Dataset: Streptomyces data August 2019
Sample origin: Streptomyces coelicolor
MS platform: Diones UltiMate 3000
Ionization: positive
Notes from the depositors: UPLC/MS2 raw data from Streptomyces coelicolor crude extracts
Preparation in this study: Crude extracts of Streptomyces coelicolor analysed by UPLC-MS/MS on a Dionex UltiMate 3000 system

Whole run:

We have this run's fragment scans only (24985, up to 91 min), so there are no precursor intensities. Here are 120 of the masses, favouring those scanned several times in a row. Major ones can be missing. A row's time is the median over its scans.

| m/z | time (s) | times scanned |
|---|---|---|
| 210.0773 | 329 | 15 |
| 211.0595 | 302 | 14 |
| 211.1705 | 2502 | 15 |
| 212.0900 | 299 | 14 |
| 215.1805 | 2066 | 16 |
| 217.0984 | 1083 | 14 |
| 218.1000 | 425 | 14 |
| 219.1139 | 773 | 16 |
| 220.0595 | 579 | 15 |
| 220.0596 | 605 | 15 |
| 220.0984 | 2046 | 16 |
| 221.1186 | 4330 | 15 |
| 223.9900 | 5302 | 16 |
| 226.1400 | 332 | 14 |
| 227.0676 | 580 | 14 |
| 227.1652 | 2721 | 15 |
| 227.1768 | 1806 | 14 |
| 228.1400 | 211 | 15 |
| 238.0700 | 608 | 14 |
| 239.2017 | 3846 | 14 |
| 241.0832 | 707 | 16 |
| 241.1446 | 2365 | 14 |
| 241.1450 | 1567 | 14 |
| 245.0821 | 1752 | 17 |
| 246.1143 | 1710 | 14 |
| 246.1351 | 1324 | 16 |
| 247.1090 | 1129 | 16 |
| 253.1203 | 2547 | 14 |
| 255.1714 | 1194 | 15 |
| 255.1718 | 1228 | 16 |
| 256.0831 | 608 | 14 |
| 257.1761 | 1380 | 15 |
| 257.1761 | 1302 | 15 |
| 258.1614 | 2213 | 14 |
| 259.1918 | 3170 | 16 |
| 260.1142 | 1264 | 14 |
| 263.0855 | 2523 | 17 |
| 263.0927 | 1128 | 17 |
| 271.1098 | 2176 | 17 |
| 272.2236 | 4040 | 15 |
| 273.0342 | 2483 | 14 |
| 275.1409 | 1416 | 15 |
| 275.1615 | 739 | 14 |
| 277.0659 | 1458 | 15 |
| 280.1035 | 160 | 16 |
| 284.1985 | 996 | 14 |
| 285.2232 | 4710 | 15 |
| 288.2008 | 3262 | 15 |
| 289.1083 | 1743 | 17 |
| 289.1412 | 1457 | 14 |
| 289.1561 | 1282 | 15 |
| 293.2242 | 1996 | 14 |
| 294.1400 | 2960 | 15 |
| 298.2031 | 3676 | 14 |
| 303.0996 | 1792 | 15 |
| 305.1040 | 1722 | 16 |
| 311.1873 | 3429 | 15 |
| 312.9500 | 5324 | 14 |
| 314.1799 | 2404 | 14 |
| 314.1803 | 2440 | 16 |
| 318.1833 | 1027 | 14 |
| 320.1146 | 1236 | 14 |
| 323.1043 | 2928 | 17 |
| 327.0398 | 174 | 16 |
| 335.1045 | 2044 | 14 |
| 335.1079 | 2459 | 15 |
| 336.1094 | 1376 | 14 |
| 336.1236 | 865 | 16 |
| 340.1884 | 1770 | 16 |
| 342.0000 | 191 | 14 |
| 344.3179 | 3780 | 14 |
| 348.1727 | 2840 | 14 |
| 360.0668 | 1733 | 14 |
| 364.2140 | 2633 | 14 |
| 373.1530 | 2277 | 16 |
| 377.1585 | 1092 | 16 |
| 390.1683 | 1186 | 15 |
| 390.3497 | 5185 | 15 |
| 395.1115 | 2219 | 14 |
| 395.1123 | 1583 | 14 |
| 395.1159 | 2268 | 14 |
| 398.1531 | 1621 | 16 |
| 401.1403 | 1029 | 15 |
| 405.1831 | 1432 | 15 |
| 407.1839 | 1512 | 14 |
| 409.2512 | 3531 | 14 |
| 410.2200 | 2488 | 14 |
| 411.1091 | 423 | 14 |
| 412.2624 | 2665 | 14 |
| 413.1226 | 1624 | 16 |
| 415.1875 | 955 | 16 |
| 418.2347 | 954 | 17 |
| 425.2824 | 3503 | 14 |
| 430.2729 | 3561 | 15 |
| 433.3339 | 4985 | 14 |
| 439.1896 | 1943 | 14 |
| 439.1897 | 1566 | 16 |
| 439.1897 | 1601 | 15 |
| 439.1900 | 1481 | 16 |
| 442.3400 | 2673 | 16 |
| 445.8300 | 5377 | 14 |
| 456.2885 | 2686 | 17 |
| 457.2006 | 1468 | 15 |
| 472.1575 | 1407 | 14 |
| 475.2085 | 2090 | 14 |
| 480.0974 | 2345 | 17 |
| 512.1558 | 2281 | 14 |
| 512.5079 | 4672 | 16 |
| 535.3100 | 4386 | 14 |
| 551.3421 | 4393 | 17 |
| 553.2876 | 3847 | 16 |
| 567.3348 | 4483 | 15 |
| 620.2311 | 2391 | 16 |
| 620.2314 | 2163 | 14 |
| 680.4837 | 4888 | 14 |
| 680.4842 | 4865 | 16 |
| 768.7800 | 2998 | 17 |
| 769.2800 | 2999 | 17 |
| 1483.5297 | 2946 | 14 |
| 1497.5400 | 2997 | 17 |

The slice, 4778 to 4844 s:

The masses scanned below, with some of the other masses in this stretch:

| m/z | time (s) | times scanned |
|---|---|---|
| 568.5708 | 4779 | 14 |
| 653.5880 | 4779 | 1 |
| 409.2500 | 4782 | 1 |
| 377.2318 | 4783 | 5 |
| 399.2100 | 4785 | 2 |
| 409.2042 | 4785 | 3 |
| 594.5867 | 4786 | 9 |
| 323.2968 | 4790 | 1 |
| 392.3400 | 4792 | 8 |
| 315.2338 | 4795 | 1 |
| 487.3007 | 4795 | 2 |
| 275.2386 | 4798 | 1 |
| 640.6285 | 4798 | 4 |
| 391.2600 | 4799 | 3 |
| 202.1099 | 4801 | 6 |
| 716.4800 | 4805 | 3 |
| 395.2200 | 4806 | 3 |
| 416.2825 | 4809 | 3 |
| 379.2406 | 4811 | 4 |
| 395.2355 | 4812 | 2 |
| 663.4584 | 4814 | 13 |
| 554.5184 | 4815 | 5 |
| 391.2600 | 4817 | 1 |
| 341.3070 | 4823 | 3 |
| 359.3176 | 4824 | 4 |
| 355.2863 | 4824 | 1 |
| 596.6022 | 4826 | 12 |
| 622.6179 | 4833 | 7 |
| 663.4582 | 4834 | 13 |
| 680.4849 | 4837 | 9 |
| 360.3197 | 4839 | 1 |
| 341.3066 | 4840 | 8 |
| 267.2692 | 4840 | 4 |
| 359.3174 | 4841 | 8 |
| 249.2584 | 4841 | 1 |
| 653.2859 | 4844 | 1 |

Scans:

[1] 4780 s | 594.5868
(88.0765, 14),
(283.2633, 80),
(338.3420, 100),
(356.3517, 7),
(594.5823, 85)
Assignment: The ion is C38H76NO3+.
Peaks:
  88.0765 C4H10NO+
  283.2633 C18H35O2+
  338.3420 C22H44NO+
  356.3517 C22H46NO2+
  594.5823 C38H76NO3+ (precursor)

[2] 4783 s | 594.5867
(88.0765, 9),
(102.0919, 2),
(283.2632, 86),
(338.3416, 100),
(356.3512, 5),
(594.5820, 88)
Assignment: The ion is C38H76NO3+.
Peaks:
  88.0765 C4H10NO+
  283.2632 C18H35O2+
  338.3416 C22H44NO+
  594.5820 C38H76NO3+ (precursor)

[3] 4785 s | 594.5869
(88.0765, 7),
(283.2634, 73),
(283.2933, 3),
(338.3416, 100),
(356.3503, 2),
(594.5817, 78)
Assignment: The ion is C38H76NO3+.
Peaks:
  88.0765 C4H10NO+
  283.2634 C18H35O2+
  338.3416 C22H44NO+
  594.5817 C38H76NO3+ (precursor)

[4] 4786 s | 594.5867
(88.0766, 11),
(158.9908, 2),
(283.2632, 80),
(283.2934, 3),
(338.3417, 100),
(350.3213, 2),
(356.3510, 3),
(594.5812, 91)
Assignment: The ion is C38H76NO3+.
Peaks:
  88.0766 C4H10NO+
  283.2632 C18H35O2+
  338.3417 C22H44NO+
  594.5812 C38H76NO3+ (precursor)

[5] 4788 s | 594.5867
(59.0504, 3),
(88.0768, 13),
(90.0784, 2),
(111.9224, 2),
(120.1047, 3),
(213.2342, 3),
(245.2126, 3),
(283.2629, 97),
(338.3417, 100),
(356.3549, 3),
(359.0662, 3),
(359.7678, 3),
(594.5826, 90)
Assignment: The ion is C38H76NO3+.
Peaks:
  88.0768 C4H10NO+
  283.2629 C18H35O2+
  338.3417 C22H44NO+
  594.5826 C38H76NO3+ (precursor)

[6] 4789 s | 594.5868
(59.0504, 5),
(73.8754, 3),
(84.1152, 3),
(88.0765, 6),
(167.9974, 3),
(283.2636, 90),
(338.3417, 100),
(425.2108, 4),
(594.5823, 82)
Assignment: The ion is C38H76NO3+.
Peaks:
  88.0765 C4H10NO+
  283.2636 C18H35O2+
  338.3417 C22H44NO+
  594.5823 C38H76NO3+ (precursor)

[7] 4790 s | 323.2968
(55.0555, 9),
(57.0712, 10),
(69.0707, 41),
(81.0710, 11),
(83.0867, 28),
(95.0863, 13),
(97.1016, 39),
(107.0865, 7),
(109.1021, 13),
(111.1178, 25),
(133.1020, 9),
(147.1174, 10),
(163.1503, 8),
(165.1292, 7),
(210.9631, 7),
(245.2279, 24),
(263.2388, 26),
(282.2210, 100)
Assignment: The ion is C21H39O2+.
Peaks:
  69.0707 C5H9+
  81.0710 C6H9+
  83.0867 C6H11+
  95.0863 C7H11+
  97.1016 C7H13+
  107.0865 C8H11+
  109.1021 C8H13+
  111.1178 C8H15+
  133.1020 C10H13+
  147.1174 C11H15+
  245.2279 C18H29+
  263.2388 C18H31O+

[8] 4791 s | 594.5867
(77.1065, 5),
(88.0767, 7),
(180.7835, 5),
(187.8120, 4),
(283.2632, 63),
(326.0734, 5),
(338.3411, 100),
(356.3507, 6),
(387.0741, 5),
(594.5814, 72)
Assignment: The ion is C38H76NO3+.
Peaks:
  88.0767 C4H10NO+
  283.2632 C18H35O2+
  338.3411 C22H44NO+
  594.5814 C38H76NO3+ (precursor)

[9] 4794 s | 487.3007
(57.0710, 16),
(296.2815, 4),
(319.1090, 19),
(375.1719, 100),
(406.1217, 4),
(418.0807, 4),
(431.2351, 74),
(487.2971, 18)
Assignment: Ion C29H44O4P+, likely [M+H]+ of C29H43O4P; structure open. Likely class: Organic phosphoric acids and derivatives.
Chance of each structure for C29H43O4P [M+H]+:
  CC(C)(C)c1cc2c(c(C(C)(C)C)c1)OP(=O)(O)Oc1c(cc(C(C)(C)C)cc1C(C)(C)C)C2, p=0.32
  CC(C)(C)c1ccc2c(C(C)(C)C)c1Cc1c(C(C)(C)C)ccc(c1C(C)(C)C)OP(=O)(O)O2, p=0.04
  COP1(=O)Oc2c(cc(C(C)(C)C)cc2C(C)(C)C)-c2cc(C(C)(C)C)cc(C(C)(C)C)c2O1, p=0.04
  CC(C)(C)c1cc2c(c(C(C)(C)C)c1)Cc1c(cc(C(C)(C)C)cc1C(C)(C)C)OP(=O)(O)O2, p=0.04
  not listed, p=0.56
Peaks:
  57.0710 C4H9+
  319.1090 C17H20O4P+
  375.1719 C21H28O4P+
  431.2351 C25H36O4P+
  487.2971 C29H44O4P+ (precursor)

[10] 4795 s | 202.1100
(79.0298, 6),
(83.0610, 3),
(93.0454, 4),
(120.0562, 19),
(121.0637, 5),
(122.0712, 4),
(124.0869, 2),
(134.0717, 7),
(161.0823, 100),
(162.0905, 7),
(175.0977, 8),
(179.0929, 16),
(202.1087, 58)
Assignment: The ion is C10H12N5+.
Peaks:
  79.0298 C4H3N2+
  120.0562 C6H6N3+
  134.0717 C7H8N3+
  161.0823 C8H9N4+
  175.0977 C9H11N4+
  202.1087 C10H12N5+ (precursor)

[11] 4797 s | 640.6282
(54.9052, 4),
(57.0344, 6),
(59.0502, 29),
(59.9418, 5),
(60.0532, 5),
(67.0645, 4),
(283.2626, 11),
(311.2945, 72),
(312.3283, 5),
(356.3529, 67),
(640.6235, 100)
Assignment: Best ion formula, uncertain: C40H82NO4+.
Peaks:
  57.0344 C3H5O+
  59.0502 C3H7O+
  283.2626 C18H35O2+
  311.2945 C20H39O2+
  312.3283 C20H42NO+
  356.3529 C22H46NO2+
  640.6235 C40H82NO4+ (precursor)

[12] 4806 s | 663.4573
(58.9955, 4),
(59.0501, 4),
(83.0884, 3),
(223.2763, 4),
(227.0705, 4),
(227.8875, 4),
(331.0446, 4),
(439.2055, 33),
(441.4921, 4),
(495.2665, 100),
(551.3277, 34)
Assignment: Likely Tris(2,4-di-tert-butylphenyl)phosphate, CC(C)(C)c1ccc(OP(=O)(Oc2ccc(C(C)(C)C)cc2C(C)(C)C)Oc2ccc(C(C)(C)C)cc2C(C)(C)C)c(C(C)(C)C)c1 (C42H63O4P, [M+H]+). Likely class: Organic phosphoric acids and derivatives.
Chance of each structure for C42H63O4P [M+H]+:
  Tris(2,4-di-tert-butylphenyl)phosphate, CC(C)(C)c1ccc(OP(=O)(Oc2ccc(C(C)(C)C)cc2C(C)(C)C)Oc2ccc(C(C)(C)C)cc2C(C)(C)C)c(C(C)(C)C)c1, p=0.77
  tris(3,5-ditert-butylphenyl) phosphate, CC(C)(C)c1cc(OP(=O)(Oc2cc(C(C)(C)C)cc(C(C)(C)C)c2)Oc2cc(C(C)(C)C)cc(C(C)(C)C)c2)cc(C(C)(C)C)c1, p=0.04
  not listed, p=0.19
Peaks:
  59.0501 C3H7O+
  439.2055 C26H32O4P+
  495.2665 C30H40O4P+
  551.3277 C34H48O4P+

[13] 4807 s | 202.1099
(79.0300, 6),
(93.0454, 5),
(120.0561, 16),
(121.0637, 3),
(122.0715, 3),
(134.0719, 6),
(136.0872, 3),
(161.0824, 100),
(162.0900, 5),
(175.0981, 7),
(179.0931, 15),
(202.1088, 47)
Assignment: The ion is C10H12N5+.
Peaks:
  79.0300 C4H3N2+
  93.0454 C5H5N2+
  120.0561 C6H6N3+
  134.0719 C7H8N3+
  161.0824 C8H9N4+
  175.0981 C9H11N4+
  202.1088 C10H12N5+ (precursor)

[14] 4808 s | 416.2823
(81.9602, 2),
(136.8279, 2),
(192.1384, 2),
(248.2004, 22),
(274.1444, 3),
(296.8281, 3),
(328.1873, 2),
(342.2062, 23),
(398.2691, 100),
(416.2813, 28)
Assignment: Ion C25H38NO4+, likely [M+H]+ of C25H37NO4; structure open.
Chance of each structure for C25H37NO4 [M+H]+:
  Salmeterol, OCc1cc(C(O)CNCCCCCCOCCCCc2ccccc2)ccc1O, p=0.11
  not listed, p=0.89
Peaks:
  248.2004 C16H26NO+
  342.2062 C21H28NO3+
  398.2691 C25H36NO3+
  416.2813 C25H38NO4+ (precursor)

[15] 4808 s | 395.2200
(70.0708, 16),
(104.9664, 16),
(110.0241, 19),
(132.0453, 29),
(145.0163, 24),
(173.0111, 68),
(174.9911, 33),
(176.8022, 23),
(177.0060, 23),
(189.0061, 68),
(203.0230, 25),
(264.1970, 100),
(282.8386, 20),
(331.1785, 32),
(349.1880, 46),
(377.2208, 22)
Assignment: Small ions: 110.0241 C5H4NO2+. Formula candidates: C20H31N2O6+ 0.18.

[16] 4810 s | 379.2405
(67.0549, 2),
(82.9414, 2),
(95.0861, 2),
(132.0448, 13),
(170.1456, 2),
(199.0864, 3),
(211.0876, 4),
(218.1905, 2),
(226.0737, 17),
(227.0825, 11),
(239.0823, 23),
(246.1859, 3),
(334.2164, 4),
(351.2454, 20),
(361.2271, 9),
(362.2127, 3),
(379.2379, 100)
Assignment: The ion is C24H31N2O2+.
Peaks:
  67.0549 C5H7+
  95.0861 C7H11+
  132.0448 C8H6NO+
  199.0864 C12H11N2O+
  211.0876 C13H11N2O+
  218.1905 C15H24N+
  226.0737 C13H10N2O2+•
  227.0825 C13H11N2O2+
  239.0823 C14H11N2O2+
  246.1859 C16H24NO+
  334.2164 C23H28NO+
  351.2454 C23H31N2O+
  361.2271 C24H29N2O+
  362.2127 C24H28NO2+
  379.2379 C24H31N2O2+ (precursor)

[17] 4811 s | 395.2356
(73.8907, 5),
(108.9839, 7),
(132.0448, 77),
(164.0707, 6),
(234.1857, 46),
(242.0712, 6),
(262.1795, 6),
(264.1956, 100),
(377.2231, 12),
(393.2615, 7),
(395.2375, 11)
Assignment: Best ion formula, uncertain: C24H31N2O3+.
Peaks:
  132.0448 C8H6NO+
  164.0707 C9H10NO2+
  234.1857 C15H24NO+
  262.1795 C16H24NO2+
  264.1956 C16H26NO2+
  377.2231 C24H29N2O2+
  395.2375 C24H31N2O3+ (precursor)

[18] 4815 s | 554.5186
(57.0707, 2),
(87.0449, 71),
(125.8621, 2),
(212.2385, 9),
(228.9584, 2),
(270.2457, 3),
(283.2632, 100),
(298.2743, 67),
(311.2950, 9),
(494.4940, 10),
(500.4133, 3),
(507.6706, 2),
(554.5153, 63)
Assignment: The ion is C34H68NO4+. Likely class: Fatty Acyls.
Peaks:
  87.0449 C4H7O2+
  212.2385 C14H30N+
  283.2632 C18H35O2+
  298.2743 C18H36NO2+
  311.2950 C20H39O2+
  494.4940 C32H64NO2+
  554.5153 C34H68NO4+ (precursor)

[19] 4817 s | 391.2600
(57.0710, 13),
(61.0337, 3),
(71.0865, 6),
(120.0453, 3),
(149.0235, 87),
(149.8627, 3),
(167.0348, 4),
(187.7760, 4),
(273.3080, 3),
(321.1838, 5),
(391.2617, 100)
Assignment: Small ions: 71.0865 C5H11+, 57.0710 C4H9+. Formula candidates: C22H35N2O4+ 0.39.

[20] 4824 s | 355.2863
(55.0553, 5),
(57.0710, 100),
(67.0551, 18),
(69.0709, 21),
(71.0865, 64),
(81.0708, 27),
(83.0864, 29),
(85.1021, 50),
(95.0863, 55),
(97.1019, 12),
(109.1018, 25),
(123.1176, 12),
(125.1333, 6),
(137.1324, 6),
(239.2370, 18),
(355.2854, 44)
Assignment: The ion is C21H39O4+.
Peaks:
  55.0553 C4H7+
  57.0710 C4H9+
  67.0551 C5H7+
  69.0709 C5H9+
  71.0865 C5H11+
  81.0708 C6H9+
  83.0864 C6H11+
  85.1021 C6H13+
  95.0863 C7H11+
  97.1019 C7H13+
  109.1018 C8H13+
  123.1176 C9H15+
  125.1333 C9H17+
  137.1324 C10H17+
  239.2370 C16H31O+
  355.2854 C21H39O4+ (precursor)

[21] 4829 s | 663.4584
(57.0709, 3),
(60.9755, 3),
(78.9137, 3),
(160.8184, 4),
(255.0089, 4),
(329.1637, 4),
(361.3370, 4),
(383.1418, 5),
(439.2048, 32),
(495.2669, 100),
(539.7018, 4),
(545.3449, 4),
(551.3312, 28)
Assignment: Likely Tris(2,4-di-tert-butylphenyl)phosphate, CC(C)(C)c1ccc(OP(=O)(Oc2ccc(C(C)(C)C)cc2C(C)(C)C)Oc2ccc(C(C)(C)C)cc2C(C)(C)C)c(C(C)(C)C)c1 (C42H63O4P, [M+H]+). Likely class: Organic phosphoric acids and derivatives.
Chance of each structure for C42H63O4P [M+H]+:
  Tris(2,4-di-tert-butylphenyl)phosphate, CC(C)(C)c1ccc(OP(=O)(Oc2ccc(C(C)(C)C)cc2C(C)(C)C)Oc2ccc(C(C)(C)C)cc2C(C)(C)C)c(C(C)(C)C)c1, p=0.77
  tris(3,5-ditert-butylphenyl) phosphate, CC(C)(C)c1cc(OP(=O)(Oc2cc(C(C)(C)C)cc(C(C)(C)C)c2)Oc2cc(C(C)(C)C)cc(C(C)(C)C)c2)cc(C(C)(C)C)c1, p=0.04
  not listed, p=0.19
Peaks:
  383.1418 C22H24O4P+
  439.2048 C26H32O4P+
  495.2669 C30H40O4P+
  551.3312 C34H48O4P+

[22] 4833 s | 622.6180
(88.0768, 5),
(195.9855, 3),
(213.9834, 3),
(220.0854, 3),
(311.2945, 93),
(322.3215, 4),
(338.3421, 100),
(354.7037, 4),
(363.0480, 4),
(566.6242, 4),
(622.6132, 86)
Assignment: The ion is C40H80NO3+. Likely class: Fatty Acyls.
Peaks:
  88.0768 C4H10NO+
  311.2945 C20H39O2+
  338.3421 C22H44NO+
  622.6132 C40H80NO3+ (precursor)

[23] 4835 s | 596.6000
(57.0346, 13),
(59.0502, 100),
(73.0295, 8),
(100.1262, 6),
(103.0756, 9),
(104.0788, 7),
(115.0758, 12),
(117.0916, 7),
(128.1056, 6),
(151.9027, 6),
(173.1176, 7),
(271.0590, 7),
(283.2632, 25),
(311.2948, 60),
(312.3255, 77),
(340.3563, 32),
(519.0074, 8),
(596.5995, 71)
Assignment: Best ion formula, uncertain: C38H78NO3+.
Peaks:
  57.0346 C3H5O+
  59.0502 C3H7O+
  73.0295 C3H5O2+
  103.0756 C5H11O2+
  115.0758 C6H11O2+
  117.0916 C6H13O2+
  173.1176 C9H17O3+
  283.2632 C18H35O2+
  311.2948 C20H39O2+
  312.3255 C20H42NO+
  596.5995 C38H78NO3+ (precursor)

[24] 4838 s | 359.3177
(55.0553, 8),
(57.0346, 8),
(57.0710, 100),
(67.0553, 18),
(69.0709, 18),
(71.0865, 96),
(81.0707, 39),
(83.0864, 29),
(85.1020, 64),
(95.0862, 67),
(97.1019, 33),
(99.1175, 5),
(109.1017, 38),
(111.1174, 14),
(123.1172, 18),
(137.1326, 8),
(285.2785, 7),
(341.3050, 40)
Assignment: C21H42O4, seen as [M+H]+: MG 18:0. (monoacylglycerol).
Peaks:
  55.0553 C4H7+
  57.0346 C3H5O+
  57.0710 C4H9+
  67.0553 C5H7+
  69.0709 C5H9+
  71.0865 C5H11+
  81.0707 C6H9+
  83.0864 C6H11+
  85.1020 C6H13+
  95.0862 C7H11+
  97.1019 C7H13+
  99.1175 C7H15+
  109.1017 C8H13+
  111.1174 C8H15+
  123.1172 C9H15+
  137.1326 C10H17+
  285.2785 C18H37O2+
  341.3050 C21H41O3+

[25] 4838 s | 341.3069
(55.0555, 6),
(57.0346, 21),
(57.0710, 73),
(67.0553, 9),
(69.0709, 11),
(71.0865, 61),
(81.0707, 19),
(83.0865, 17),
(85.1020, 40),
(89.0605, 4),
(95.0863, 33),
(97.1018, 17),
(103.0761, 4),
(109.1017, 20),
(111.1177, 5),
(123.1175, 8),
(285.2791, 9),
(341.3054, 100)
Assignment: Comes out with scan 24, and the two masses fit one molecule, C21H42O4, as [M+H]+ there and [M+H-H2O]+ here. So this ion is probably C21H41O3+.
Peaks:
  57.0346 C3H5O+
  57.0710 C4H9+
  67.0553 C5H7+
  69.0709 C5H9+
  71.0865 C5H11+
  81.0707 C6H9+
  83.0865 C6H11+
  85.1020 C6H13+
  95.0863 C7H11+
  97.1018 C7H13+
  103.0761 C5H11O2+
  109.1017 C8H13+
  111.1177 C8H15+
  123.1175 C9H15+
  285.2791 C18H37O2+
  341.3054 C21H41O3+ (precursor)

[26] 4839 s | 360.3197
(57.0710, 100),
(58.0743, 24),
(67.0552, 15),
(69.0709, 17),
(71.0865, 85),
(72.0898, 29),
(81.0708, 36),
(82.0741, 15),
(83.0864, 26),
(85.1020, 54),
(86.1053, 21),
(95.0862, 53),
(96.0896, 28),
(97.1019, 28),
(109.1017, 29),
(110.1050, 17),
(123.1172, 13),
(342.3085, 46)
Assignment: A weak lead: MG 18:0, C21H42O4, [M+H]+. What was isolated is the M+1 isotope of that ion.

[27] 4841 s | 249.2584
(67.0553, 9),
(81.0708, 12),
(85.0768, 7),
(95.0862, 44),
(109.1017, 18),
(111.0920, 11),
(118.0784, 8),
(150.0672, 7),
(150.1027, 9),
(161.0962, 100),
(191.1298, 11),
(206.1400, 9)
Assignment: Best ion formula, uncertain: C18H33+. Another ion of the same compound would help confirm this. Much of the strong signal is not assigned to this ion.

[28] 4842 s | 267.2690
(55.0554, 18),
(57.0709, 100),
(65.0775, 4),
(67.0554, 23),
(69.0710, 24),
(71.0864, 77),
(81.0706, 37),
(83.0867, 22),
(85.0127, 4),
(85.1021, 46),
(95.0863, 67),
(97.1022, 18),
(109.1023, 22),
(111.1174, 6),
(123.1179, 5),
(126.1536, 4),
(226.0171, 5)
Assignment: The ion is C18H35O+. Likely class: Fatty Acyls.
Peaks:
  55.0554 C4H7+
  57.0709 C4H9+
  67.0554 C5H7+
  69.0710 C5H9+
  71.0864 C5H11+
  81.0706 C6H9+
  83.0867 C6H11+
  85.1021 C6H13+
  95.0863 C7H11+
  97.1022 C7H13+
  109.1023 C8H13+
  111.1174 C8H15+
  123.1179 C9H15+

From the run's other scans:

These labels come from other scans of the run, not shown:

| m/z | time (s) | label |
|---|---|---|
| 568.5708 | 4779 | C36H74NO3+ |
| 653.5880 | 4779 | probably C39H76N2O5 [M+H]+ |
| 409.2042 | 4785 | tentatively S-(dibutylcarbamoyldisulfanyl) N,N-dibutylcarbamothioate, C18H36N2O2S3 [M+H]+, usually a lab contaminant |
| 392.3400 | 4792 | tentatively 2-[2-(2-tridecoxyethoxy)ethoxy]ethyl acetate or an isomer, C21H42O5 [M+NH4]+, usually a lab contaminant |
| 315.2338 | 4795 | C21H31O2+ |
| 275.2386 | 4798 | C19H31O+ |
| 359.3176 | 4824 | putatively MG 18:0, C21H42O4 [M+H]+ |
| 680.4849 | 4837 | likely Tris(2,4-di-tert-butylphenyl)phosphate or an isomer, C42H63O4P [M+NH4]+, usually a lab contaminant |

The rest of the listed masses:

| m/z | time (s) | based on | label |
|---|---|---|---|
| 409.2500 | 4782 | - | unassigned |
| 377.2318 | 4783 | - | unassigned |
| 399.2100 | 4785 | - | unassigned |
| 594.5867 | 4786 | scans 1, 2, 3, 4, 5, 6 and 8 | C38H76NO3+ |
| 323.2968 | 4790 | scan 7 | C21H39O2+ |
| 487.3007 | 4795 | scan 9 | probably C29H43O4P [M+H]+ |
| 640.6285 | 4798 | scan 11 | tentatively C40H82NO4+ |
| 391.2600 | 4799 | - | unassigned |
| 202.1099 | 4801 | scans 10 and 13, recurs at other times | C10H12N5+ (perhaps background, or a peak's tail) |
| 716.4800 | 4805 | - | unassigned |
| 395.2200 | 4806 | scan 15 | unassigned |
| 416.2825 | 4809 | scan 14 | probably C25H37NO4 [M+H]+ |
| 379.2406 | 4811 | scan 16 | C24H31N2O2+ |
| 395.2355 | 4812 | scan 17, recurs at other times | tentatively C24H31N2O3+ (perhaps background, or a peak's tail) |
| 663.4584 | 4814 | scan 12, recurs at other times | likely Tris(2,4-di-tert-butylphenyl)phosphate, C42H63O4P [M+H]+, usually a lab contaminant (perhaps background, or a peak's tail) |
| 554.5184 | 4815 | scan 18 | C34H68NO4+ |
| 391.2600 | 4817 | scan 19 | unassigned |
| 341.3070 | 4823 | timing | probably [M+H-H2O]+ of the molecule that gives 359.3176 (putatively MG 18:0) |
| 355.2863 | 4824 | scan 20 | C21H39O4+ |
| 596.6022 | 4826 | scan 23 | tentatively C38H78NO3+ |
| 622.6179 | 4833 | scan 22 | C40H80NO3+ |
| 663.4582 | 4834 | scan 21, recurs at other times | likely Tris(2,4-di-tert-butylphenyl)phosphate, C42H63O4P [M+H]+, usually a lab contaminant (perhaps background, or a peak's tail) |
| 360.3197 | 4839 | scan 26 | perhaps an isotope peak of C21H43O4+ |
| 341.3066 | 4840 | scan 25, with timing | probably [M+H-H2O]+ of the molecule that gives 359.3174 (putatively MG 18:0) |
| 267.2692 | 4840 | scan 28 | C18H35O+ |
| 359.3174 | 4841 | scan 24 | putatively MG 18:0, C21H42O4 [M+H]+ |
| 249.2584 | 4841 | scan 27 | tentatively C18H33+ (the spectrum may be mixed) |
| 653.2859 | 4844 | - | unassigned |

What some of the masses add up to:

- At 4824 s, 2 masses probably come from one molecule, putatively MG 18:0 (C21H42O4): 359.3176 [M+H]+ and 341.3070 [M+H-H2O]+.
- At 4841 s, 2 masses probably come from one molecule, putatively MG 18:0 (C21H42O4): 359.3174 [M+H]+ and 341.3066 [M+H-H2O]+.